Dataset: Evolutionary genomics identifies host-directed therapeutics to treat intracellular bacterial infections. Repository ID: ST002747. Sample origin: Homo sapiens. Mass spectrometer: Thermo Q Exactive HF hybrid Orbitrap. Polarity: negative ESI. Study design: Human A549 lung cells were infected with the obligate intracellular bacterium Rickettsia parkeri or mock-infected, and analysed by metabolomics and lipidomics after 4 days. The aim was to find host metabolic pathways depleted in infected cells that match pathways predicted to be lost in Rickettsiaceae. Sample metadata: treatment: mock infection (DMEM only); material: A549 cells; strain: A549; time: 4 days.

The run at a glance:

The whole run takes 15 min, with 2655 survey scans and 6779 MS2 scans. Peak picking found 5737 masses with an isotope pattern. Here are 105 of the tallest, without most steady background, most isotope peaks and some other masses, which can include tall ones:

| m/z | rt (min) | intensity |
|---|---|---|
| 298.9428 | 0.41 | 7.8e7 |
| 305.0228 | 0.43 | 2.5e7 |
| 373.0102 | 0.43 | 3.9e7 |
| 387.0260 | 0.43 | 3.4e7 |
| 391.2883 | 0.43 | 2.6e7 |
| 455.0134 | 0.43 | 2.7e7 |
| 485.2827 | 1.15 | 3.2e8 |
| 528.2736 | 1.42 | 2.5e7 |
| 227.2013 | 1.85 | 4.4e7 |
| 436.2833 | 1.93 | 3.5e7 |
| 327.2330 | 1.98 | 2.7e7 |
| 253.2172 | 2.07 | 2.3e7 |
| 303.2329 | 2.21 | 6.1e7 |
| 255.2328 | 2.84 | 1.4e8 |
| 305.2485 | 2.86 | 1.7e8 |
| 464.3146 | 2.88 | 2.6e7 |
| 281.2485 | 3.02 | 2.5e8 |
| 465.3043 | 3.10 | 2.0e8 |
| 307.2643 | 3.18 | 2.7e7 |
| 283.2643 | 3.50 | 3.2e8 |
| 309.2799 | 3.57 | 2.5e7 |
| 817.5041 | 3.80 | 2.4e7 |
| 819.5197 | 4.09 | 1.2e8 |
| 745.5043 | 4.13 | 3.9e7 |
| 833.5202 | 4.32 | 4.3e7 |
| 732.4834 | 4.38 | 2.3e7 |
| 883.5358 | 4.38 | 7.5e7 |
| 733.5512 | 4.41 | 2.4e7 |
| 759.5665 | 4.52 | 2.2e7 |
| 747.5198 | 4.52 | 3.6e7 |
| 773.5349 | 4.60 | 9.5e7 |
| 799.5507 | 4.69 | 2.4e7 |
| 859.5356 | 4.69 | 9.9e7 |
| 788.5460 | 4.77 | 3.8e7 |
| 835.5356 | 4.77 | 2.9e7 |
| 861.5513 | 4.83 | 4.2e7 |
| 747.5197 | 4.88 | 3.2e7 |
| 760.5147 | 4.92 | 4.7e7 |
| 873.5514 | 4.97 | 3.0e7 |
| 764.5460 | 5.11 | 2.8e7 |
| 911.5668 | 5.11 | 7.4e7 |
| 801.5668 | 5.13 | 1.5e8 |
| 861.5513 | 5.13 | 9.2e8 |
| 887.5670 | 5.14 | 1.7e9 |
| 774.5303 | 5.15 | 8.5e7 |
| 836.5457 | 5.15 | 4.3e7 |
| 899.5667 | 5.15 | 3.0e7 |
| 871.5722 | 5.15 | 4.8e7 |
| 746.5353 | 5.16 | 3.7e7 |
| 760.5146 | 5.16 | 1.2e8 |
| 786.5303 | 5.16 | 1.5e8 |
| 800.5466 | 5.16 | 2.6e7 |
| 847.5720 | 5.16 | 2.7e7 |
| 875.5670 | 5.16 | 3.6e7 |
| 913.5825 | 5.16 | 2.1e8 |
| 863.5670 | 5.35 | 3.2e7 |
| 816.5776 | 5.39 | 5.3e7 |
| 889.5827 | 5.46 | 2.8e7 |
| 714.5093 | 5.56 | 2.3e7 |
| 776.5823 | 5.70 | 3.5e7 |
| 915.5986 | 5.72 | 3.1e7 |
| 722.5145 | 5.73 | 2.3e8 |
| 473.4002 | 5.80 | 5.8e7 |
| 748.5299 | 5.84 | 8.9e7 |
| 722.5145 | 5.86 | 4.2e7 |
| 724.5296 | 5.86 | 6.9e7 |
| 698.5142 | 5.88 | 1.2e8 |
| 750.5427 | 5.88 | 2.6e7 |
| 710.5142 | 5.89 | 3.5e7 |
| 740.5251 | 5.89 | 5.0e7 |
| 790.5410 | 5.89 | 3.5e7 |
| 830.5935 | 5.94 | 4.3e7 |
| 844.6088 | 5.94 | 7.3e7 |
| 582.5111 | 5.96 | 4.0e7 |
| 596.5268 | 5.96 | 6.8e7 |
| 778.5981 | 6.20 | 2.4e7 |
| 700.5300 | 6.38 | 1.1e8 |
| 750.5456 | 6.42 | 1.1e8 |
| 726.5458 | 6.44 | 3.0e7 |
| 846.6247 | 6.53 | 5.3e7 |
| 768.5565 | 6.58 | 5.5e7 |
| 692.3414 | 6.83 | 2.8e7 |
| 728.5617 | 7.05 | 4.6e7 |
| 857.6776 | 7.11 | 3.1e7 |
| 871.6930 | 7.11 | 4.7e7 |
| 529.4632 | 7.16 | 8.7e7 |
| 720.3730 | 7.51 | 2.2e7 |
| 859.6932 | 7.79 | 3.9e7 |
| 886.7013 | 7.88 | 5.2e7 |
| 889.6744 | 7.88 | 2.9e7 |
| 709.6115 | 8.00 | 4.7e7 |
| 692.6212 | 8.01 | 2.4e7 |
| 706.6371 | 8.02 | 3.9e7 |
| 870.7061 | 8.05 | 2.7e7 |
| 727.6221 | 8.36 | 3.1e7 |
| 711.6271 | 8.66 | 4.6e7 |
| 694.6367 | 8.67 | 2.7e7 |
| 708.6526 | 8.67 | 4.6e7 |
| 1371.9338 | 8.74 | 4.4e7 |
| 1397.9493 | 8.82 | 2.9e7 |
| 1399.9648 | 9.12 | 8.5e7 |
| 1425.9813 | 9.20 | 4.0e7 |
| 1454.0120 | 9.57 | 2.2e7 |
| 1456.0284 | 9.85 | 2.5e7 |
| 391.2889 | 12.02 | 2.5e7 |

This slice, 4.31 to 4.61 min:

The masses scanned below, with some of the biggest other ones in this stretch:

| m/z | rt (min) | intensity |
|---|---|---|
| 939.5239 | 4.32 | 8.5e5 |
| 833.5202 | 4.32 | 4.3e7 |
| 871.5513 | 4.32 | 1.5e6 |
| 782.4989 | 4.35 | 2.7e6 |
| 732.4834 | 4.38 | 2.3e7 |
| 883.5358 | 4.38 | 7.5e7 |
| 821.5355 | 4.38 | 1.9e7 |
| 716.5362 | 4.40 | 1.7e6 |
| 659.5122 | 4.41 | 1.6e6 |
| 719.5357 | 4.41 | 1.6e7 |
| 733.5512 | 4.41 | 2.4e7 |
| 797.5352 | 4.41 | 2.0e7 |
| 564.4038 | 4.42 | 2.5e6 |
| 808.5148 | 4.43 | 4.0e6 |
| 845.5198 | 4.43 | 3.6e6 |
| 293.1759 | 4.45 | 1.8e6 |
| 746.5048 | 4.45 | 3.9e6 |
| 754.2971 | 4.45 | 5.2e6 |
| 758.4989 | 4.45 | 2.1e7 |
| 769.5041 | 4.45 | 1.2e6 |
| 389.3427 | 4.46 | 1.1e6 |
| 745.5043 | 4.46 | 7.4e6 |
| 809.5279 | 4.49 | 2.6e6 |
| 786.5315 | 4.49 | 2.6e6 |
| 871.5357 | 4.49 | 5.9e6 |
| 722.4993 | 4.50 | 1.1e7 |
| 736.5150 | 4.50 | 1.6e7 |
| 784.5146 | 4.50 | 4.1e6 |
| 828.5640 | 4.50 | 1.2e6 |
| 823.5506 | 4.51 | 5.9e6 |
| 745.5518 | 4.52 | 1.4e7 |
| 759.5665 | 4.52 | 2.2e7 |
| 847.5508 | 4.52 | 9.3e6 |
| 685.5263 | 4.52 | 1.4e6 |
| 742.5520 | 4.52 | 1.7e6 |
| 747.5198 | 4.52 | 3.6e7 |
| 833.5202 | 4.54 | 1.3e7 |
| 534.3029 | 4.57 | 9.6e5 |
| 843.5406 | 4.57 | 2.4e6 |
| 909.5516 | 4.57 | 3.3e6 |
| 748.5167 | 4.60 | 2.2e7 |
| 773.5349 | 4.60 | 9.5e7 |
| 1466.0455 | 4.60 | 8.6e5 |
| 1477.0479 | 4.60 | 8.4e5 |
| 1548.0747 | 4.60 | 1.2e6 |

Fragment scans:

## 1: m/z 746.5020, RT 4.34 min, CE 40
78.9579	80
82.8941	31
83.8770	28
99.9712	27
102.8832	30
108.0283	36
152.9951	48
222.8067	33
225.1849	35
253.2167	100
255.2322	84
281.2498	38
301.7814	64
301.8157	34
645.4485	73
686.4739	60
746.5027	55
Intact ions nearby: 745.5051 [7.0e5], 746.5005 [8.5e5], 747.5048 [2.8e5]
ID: Lipid: PC 14:1_16:1 (C38H72NO8P, [M+HCOO]-).
Assigned peaks:
  152.9951: C3H6O5P-
  225.1849: C14H25O2-
  253.2167: C16H29O2-
  255.2322: C16H31O2-
  645.4485: C35H66O8P-
  686.4739: C37H69NO8P-
  746.5027: C39H73NO10P- (precursor)

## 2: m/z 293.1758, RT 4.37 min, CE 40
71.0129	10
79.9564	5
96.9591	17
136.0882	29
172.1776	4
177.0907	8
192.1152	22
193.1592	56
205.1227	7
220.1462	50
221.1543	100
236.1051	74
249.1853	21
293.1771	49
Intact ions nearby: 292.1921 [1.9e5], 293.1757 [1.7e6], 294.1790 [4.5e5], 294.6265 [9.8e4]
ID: Level 4: C17H25O4-.
Assigned peaks:
  71.0129: C3H3O2-
  192.1152: C12H16O2-•
  193.1592: C13H21O-
  205.1227: C13H17O2-
  220.1462: C14H20O2-•
  221.1543: C14H21O2-
  236.1051: C13H16O4-•
  249.1853: C16H25O2-
  293.1771: C17H25O4- (precursor)

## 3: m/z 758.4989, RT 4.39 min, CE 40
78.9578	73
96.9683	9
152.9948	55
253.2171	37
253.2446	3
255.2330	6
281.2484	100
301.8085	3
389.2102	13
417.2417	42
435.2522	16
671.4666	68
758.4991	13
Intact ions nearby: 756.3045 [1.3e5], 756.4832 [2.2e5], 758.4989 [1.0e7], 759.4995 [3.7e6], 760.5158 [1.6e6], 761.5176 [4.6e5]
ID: The fragments point to phosphatidylserine: PS 16:1_18:1, C40H74NO10P, [M-H]-. Double-bond positions are not determined.
Assigned peaks:
  152.9948: C3H6O5P-
  253.2171: C16H29O2-
  255.2330: C16H31O2-
  281.2484: C18H33O2-
  389.2102: C19H34O6P-
  417.2417: C21H38O6P-
  435.2522: C21H40O7P-
  671.4666: C37H68O8P-
  758.4991: C40H73NO10P- (precursor)

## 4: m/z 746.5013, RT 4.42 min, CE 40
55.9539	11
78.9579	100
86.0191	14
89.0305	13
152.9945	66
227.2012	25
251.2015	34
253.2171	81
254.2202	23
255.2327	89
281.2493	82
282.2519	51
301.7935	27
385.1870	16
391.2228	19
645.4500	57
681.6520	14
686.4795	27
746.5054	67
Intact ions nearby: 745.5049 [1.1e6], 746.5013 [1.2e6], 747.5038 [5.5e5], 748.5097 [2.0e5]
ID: Level 3: PC 14:0_16:2 | C38H72NO8P | [M+HCOO]-. Chain lengths come from the fragments; sn-positions and double-bond positions are open.
Assigned peaks:
  227.2012: C14H27O2-
  251.2015: C16H27O2-
  253.2171: C16H29O2-
  255.2327: C16H31O2-
  281.2493: C18H33O2-
  645.4500: C35H66O8P-
  746.5054: C39H73NO10P- (precursor)

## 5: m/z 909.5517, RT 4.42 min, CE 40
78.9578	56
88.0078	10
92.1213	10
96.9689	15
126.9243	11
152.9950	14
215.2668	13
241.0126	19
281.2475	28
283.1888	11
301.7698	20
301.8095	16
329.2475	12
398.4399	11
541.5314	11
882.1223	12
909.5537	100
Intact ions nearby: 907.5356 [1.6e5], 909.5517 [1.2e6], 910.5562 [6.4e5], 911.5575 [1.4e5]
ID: Fragments are those of a phosphatidylinositol. Mass fits PI 18:1_22:5, C49H83O13P, as [M-H]-. Chain lengths come from the fragments; sn-positions and double-bond positions are open.
Assigned peaks:
  96.9689: H2O4P-
  152.9950: C3H6O5P-
  241.0126: C6H10O8P-
  281.2475: C18H33O2-
  329.2475: C22H33O2-
  909.5537: C49H82O13P- (precursor)

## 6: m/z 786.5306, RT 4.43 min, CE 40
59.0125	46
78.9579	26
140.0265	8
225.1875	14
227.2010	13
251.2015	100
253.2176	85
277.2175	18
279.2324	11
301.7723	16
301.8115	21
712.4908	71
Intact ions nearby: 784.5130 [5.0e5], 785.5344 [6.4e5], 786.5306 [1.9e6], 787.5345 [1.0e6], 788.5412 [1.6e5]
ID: Level 3: PC 16:1_16:2 | C40H74NO8P | [M+CH3COO]-.
Assigned peaks:
  227.2010: C14H27O2-
  251.2015: C16H27O2-
  253.2176: C16H29O2-
  277.2175: C18H29O2-
  279.2324: C18H31O2-
  712.4908: C39H71NO8P-

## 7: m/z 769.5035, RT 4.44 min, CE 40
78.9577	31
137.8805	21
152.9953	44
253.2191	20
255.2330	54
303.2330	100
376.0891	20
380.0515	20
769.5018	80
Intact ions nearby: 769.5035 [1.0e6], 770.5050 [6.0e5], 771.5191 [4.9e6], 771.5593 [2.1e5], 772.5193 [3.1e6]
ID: Level 3: PG 16:0_20:4 | C42H75O10P | [M-H]-. Chain lengths come from the fragments; sn-positions and double-bond positions are open.
Assigned peaks:
  152.9953: C3H6O5P-
  255.2330: C16H31O2-
  303.2330: C20H31O2-
  769.5018: C42H74O10P- (precursor)

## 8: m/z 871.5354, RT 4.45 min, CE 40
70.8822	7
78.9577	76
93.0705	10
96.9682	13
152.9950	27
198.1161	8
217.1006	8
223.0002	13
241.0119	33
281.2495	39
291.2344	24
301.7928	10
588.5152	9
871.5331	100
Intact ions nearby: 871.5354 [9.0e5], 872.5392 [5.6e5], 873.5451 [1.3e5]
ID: phosphatidylinositol; PI 18:1_19:3; C46H81O13P; [M-H]-. Double-bond positions are not determined.
Assigned peaks:
  93.0705: C7H9-
  152.9950: C3H6O5P-
  217.1006: C10H18O3P-
  223.0002: C6H8O7P-
  241.0119: C6H10O8P-
  871.5331: C46H80O13P- (precursor)

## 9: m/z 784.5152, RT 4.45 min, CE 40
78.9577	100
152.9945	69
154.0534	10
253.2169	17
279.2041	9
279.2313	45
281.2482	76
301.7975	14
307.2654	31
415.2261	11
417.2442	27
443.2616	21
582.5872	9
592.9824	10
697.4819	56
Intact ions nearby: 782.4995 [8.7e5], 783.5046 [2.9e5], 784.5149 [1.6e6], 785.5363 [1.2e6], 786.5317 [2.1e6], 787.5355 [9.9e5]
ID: [M-H]- of PS 36:3, C42H76NO10P (rule-based lipid annotation). Only the total of carbons and double bonds is known.
Assigned peaks:
  253.2169: C16H29O2-
  281.2482: C18H33O2-
  415.2261: C21H36O6P-
  417.2442: C28H33O3-
  697.4819: C39H70O8P-

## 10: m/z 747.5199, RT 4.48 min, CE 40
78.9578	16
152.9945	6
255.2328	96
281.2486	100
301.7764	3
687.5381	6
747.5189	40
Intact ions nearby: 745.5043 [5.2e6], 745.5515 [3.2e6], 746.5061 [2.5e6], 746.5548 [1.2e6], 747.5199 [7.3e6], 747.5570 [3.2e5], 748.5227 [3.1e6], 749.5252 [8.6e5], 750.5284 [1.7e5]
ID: Level 3: PG 16:0_18:1 | C40H77O10P | [M-H]-. Double-bond positions are not determined.
Assigned peaks:
  255.2328: C16H31O2-
  281.2486: C18H33O2-
  747.5189: C40H76O10P- (precursor)

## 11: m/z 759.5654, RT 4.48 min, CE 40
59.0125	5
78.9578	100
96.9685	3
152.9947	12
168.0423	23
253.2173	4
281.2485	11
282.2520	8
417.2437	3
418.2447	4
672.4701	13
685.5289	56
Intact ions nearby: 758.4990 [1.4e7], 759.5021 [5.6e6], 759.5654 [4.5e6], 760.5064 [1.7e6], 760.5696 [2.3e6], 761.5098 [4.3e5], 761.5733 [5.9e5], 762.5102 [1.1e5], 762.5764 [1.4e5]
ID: Composition C41H80N2O8P-; not identified further. A better scan would help confirm this. The spectrum may be mixed.

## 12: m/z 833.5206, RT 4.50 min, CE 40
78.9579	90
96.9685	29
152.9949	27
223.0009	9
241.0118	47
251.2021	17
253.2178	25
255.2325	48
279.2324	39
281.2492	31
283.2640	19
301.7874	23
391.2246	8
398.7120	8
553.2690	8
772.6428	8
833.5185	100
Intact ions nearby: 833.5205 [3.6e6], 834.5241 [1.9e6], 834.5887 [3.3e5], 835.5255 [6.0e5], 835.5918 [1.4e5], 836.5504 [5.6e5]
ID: Lipid: PI 34:2 (C43H79O13P, [M-H]-).
Assigned peaks:
  152.9949: C3H6O5P-
  223.0009: C6H8O7P-
  241.0118: C6H10O8P-
  251.2021: C16H27O2-
  253.2178: C16H29O2-
  255.2325: C16H31O2-
  279.2324: C18H31O2-
  281.2492: C18H33O2-
  283.2640: C18H35O2-
  391.2246: C19H36O6P-
  833.5185: C43H78O13P- (precursor)

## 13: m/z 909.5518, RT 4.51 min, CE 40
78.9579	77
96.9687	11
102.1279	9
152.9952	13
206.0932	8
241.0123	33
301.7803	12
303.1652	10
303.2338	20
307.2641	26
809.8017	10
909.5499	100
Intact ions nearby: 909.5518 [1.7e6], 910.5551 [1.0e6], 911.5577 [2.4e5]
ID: phosphatidylinositol; PI 20:2_20:4; C49H83O13P; [M-H]-.
Assigned peaks:
  96.9687: H2O4P-
  152.9952: C3H6O5P-
  241.0123: C6H10O8P-
  307.2641: C20H35O2-
  909.5499: C49H82O13P- (precursor)

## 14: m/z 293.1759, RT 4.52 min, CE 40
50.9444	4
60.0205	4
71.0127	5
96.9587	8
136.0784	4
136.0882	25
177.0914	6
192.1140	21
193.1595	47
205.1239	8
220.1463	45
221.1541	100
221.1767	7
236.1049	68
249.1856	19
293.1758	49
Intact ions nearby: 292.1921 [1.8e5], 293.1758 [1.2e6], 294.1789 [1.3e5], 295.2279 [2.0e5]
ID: Precursor ion composition C17H25O4-; no structure assigned.
Assigned peaks:
  177.0914: C11H13O2-
  193.1595: C13H21O-
  205.1239: C13H17O2-
  220.1463: C14H20O2-•
  221.1541: C14H21O2-
  236.1049: C13H16O4-•
  249.1856: C16H25O2-
  293.1758: C17H25O4- (precursor)

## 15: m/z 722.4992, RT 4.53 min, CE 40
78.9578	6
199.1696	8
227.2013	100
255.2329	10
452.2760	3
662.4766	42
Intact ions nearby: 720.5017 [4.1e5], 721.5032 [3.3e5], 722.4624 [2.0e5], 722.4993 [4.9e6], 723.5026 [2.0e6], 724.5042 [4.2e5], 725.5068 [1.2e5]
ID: phosphatidylcholine; PC 14:0_14:0; C36H72NO8P; [M+HCOO]-.
Assigned peaks:
  199.1696: C12H23O2-
  227.2013: C14H27O2-
  255.2329: C16H31O2-
  662.4766: C35H69NO8P-

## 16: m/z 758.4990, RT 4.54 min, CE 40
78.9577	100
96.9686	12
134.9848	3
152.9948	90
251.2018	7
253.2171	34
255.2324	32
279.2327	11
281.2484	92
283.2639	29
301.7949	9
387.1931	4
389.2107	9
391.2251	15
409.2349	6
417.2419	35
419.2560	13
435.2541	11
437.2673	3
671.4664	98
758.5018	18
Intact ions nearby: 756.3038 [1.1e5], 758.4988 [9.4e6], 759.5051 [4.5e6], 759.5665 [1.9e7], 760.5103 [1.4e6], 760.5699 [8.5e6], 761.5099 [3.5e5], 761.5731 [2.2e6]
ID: phosphatidylserine; PS 16:1_18:1; C40H74NO10P; [M-H]-. Double-bond positions are not determined.
Assigned peaks:
  96.9686: H2O4P-
  152.9948: C3H6O5P-
  251.2018: C16H27O2-
  253.2171: C16H29O2-
  255.2324: C16H31O2-
  279.2327: C18H31O2-
  281.2484: C18H33O2-
  283.2639: C18H35O2-
  391.2251: C19H36O6P-
  409.2349: C19H38O7P-
  417.2419: C21H38O6P-
  419.2560: C21H40O6P-
  435.2541: C24H38NO4P-•
  671.4664: C37H68O8P-
  758.5018: C40H73NO10P- (precursor)

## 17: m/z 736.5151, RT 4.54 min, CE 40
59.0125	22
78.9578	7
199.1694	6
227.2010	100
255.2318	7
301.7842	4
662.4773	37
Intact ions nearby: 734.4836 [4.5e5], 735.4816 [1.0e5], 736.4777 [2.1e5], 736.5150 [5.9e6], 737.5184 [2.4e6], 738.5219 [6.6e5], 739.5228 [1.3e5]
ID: Appears at about the same time as scan 15, and together they fit one molecule, C36H72NO8P, as [M+HCOO]- there and [M+CH3COO]- here. [M+CH3COO]- of PC 14:0_14:0, C36H72NO8P (rule-based lipid annotation). The spectrum gives chain length, not branching or attachment site.
Assigned peaks:
  199.1694: C12H23O2-
  227.2010: C14H27O2-
  255.2318: C16H31O2-
  662.4773: C35H69NO8P-

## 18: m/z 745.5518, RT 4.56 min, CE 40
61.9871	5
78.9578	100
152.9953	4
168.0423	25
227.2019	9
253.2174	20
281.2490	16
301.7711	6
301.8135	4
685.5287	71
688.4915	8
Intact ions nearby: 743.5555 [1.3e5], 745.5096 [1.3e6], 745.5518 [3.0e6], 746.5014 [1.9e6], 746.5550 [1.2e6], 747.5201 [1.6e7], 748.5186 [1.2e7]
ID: Lipid: SM 34:2;O2 (C39H77N2O6P, [M+HCOO]-). Only the total of carbons and double bonds is known.
Assigned peaks:
  168.0423: C4H11NO4P-
  227.2019: C14H27O2-
  253.2174: C16H29O2-
  281.2490: C18H33O2-
  685.5287: C38H74N2O6P-
  688.4915: C37H71NO8P-

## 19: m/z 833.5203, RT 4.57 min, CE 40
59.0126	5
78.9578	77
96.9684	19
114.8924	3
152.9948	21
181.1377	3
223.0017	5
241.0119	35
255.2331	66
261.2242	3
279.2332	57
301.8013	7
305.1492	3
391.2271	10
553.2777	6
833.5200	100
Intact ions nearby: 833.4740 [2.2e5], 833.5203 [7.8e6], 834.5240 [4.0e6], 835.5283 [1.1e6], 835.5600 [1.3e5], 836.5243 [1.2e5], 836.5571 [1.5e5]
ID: phosphatidylinositol; PI 16:0_18:2; C43H79O13P; [M-H]-.
Assigned peaks:
  152.9948: C3H6O5P-
  223.0017: C6H8O7P-
  241.0119: C6H10O8P-
  255.2331: C16H31O2-
  279.2332: C18H31O2-
  391.2271: C26H31O3-
  553.2777: C25H46O11P-
  833.5200: C43H78O13P- (precursor)

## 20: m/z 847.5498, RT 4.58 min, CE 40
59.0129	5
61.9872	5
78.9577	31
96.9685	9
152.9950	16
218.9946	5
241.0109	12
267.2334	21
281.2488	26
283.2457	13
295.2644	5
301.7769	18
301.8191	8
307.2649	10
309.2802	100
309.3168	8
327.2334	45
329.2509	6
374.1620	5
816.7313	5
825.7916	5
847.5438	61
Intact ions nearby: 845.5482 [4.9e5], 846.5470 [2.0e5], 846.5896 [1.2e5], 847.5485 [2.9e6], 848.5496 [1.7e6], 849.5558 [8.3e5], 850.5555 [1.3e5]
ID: Fragments are those of a phosphatidylglycerol (or its isomer BMP). Mass fits PG 20:1_22:6, C48H81O10P, as [M-H]-. Double-bond positions are not determined.
Assigned peaks:
  59.0129: C2H3O2-
  96.9685: H2O4P-
  152.9950: C3H6O5P-
  241.0109: C6H10O8P-
  267.2334: C17H31O2-
  281.2488: C18H33O2-
  295.2644: C19H35O2-
  307.2649: C20H35O2-
  309.2802: C20H37O2-
  309.3168: C21H41O-
  327.2334: C22H31O2-
  847.5438: C48H80O10P- (precursor)

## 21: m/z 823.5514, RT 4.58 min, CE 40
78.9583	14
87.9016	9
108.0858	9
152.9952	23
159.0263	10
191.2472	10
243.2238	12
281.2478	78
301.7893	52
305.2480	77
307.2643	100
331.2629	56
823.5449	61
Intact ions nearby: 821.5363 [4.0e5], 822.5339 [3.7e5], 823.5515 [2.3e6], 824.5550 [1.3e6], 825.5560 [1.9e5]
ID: phosphatidylglycerol (or its isomer BMP); PG 40:5; C46H81O10P; [M-H]-.
Assigned peaks:
  78.9583: O3P-
  152.9952: C3H6O5P-
  281.2478: C18H33O2-
  305.2480: C20H33O2-
  307.2643: C20H35O2-
  331.2629: C22H35O2-
  823.5449: C46H80O10P- (precursor)

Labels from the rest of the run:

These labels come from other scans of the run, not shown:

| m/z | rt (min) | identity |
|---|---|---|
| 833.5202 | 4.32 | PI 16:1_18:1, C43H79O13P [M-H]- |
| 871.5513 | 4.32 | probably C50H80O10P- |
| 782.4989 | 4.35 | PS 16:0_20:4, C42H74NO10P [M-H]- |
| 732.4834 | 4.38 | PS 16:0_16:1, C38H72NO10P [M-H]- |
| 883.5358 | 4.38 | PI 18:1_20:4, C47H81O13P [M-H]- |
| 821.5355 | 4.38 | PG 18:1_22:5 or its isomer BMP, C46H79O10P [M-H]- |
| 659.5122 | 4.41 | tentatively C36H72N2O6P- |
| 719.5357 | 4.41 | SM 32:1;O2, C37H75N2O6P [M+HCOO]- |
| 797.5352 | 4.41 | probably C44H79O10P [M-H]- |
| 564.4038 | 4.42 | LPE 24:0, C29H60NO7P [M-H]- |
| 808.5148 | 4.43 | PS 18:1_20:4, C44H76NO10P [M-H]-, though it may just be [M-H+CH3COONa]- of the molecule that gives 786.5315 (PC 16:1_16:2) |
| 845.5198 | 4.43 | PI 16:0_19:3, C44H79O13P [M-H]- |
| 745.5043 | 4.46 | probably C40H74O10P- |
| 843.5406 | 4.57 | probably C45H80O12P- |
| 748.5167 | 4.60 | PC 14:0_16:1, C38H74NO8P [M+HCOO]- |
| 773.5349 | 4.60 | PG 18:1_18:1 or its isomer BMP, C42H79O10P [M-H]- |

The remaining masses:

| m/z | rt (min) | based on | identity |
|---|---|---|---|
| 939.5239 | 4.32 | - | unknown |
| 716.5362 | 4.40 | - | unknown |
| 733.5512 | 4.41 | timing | probably [M+CH3COO]- of the molecule that gives 719.5357 (SM 32:1;O2) |
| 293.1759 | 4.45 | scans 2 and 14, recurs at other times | C17H25O4- (perhaps background, or a peak's tail) |
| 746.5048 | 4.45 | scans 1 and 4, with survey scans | probably an isotope peak of 745.5043, and not the ion that its scan alone suggests |
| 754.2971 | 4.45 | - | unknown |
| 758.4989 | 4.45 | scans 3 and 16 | PS 16:1_18:1, C40H74NO10P [M-H]- |
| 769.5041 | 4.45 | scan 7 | PG 16:0_20:4 or its isomer BMP, C42H75O10P [M-H]- |
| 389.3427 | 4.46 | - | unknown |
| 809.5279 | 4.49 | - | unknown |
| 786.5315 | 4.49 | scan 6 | PC 16:1_16:2, C40H74NO8P [M+CH3COO]- |
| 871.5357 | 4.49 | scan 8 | PI 18:1_19:3, C46H81O13P [M-H]- |
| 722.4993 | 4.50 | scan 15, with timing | probably [M+HCOO]- of the molecule that gives 736.5150 (PC 14:0_14:0) |
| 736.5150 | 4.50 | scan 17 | PC 14:0_14:0, C36H72NO8P [M+CH3COO]- |
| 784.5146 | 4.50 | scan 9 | PS 36:3, C42H76NO10P [M-H]- |
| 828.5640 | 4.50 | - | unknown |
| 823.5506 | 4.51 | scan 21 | PG 40:5 or its isomer BMP, C46H81O10P [M-H]- |
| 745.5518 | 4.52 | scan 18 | SM 34:2;O2, C39H77N2O6P [M+HCOO]- |
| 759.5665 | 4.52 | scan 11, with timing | probably [M+CH3COO]- of the molecule that gives 745.5518 (SM 34:2;O2) |
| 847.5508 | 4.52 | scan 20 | PG 20:1_22:6 or its isomer BMP, C48H81O10P [M-H]- |
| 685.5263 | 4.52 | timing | probably an in-source fragment of the molecule that gives 745.5518 (SM 34:2;O2) |
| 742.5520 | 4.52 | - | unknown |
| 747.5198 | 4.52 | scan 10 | PG 16:0_18:1 or its isomer BMP, C40H77O10P [M-H]- |
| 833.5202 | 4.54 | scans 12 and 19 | PI 34:2, C43H79O13P [M-H]- |
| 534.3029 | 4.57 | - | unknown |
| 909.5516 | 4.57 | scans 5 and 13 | PI 18:1_22:5, C49H83O13P [M-H]- |
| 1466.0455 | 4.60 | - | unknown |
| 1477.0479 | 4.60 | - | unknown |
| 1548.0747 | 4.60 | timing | probably [2M-H]- of the molecule that gives 773.5349 (PG 18:1_18:1 or its isomer BMP) |

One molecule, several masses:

- At 4.41 min, 2 masses probably come from one molecule, SM 32:1;O2 (C37H75N2O6P): 719.5357 [M+HCOO]- and 733.5512 [M+CH3COO]-.
- At 4.50 min, 2 masses probably come from one molecule, PC 14:0_14:0 (C36H72NO8P): 736.5150 [M+CH3COO]- and 722.4993 [M+HCOO]-.
- At 4.52 min, 3 masses probably come from one molecule, SM 34:2;O2 (C39H77N2O6P): 745.5518 [M+HCOO]-, 759.5665 [M+CH3COO]- and 685.5263 fragment.
- At 4.60 min, 2 masses probably come from one molecule, PG 18:1_18:1 or its isomer BMP (C42H79O10P): 773.5349 [M-H]- and 1548.0747 [2M-H]-.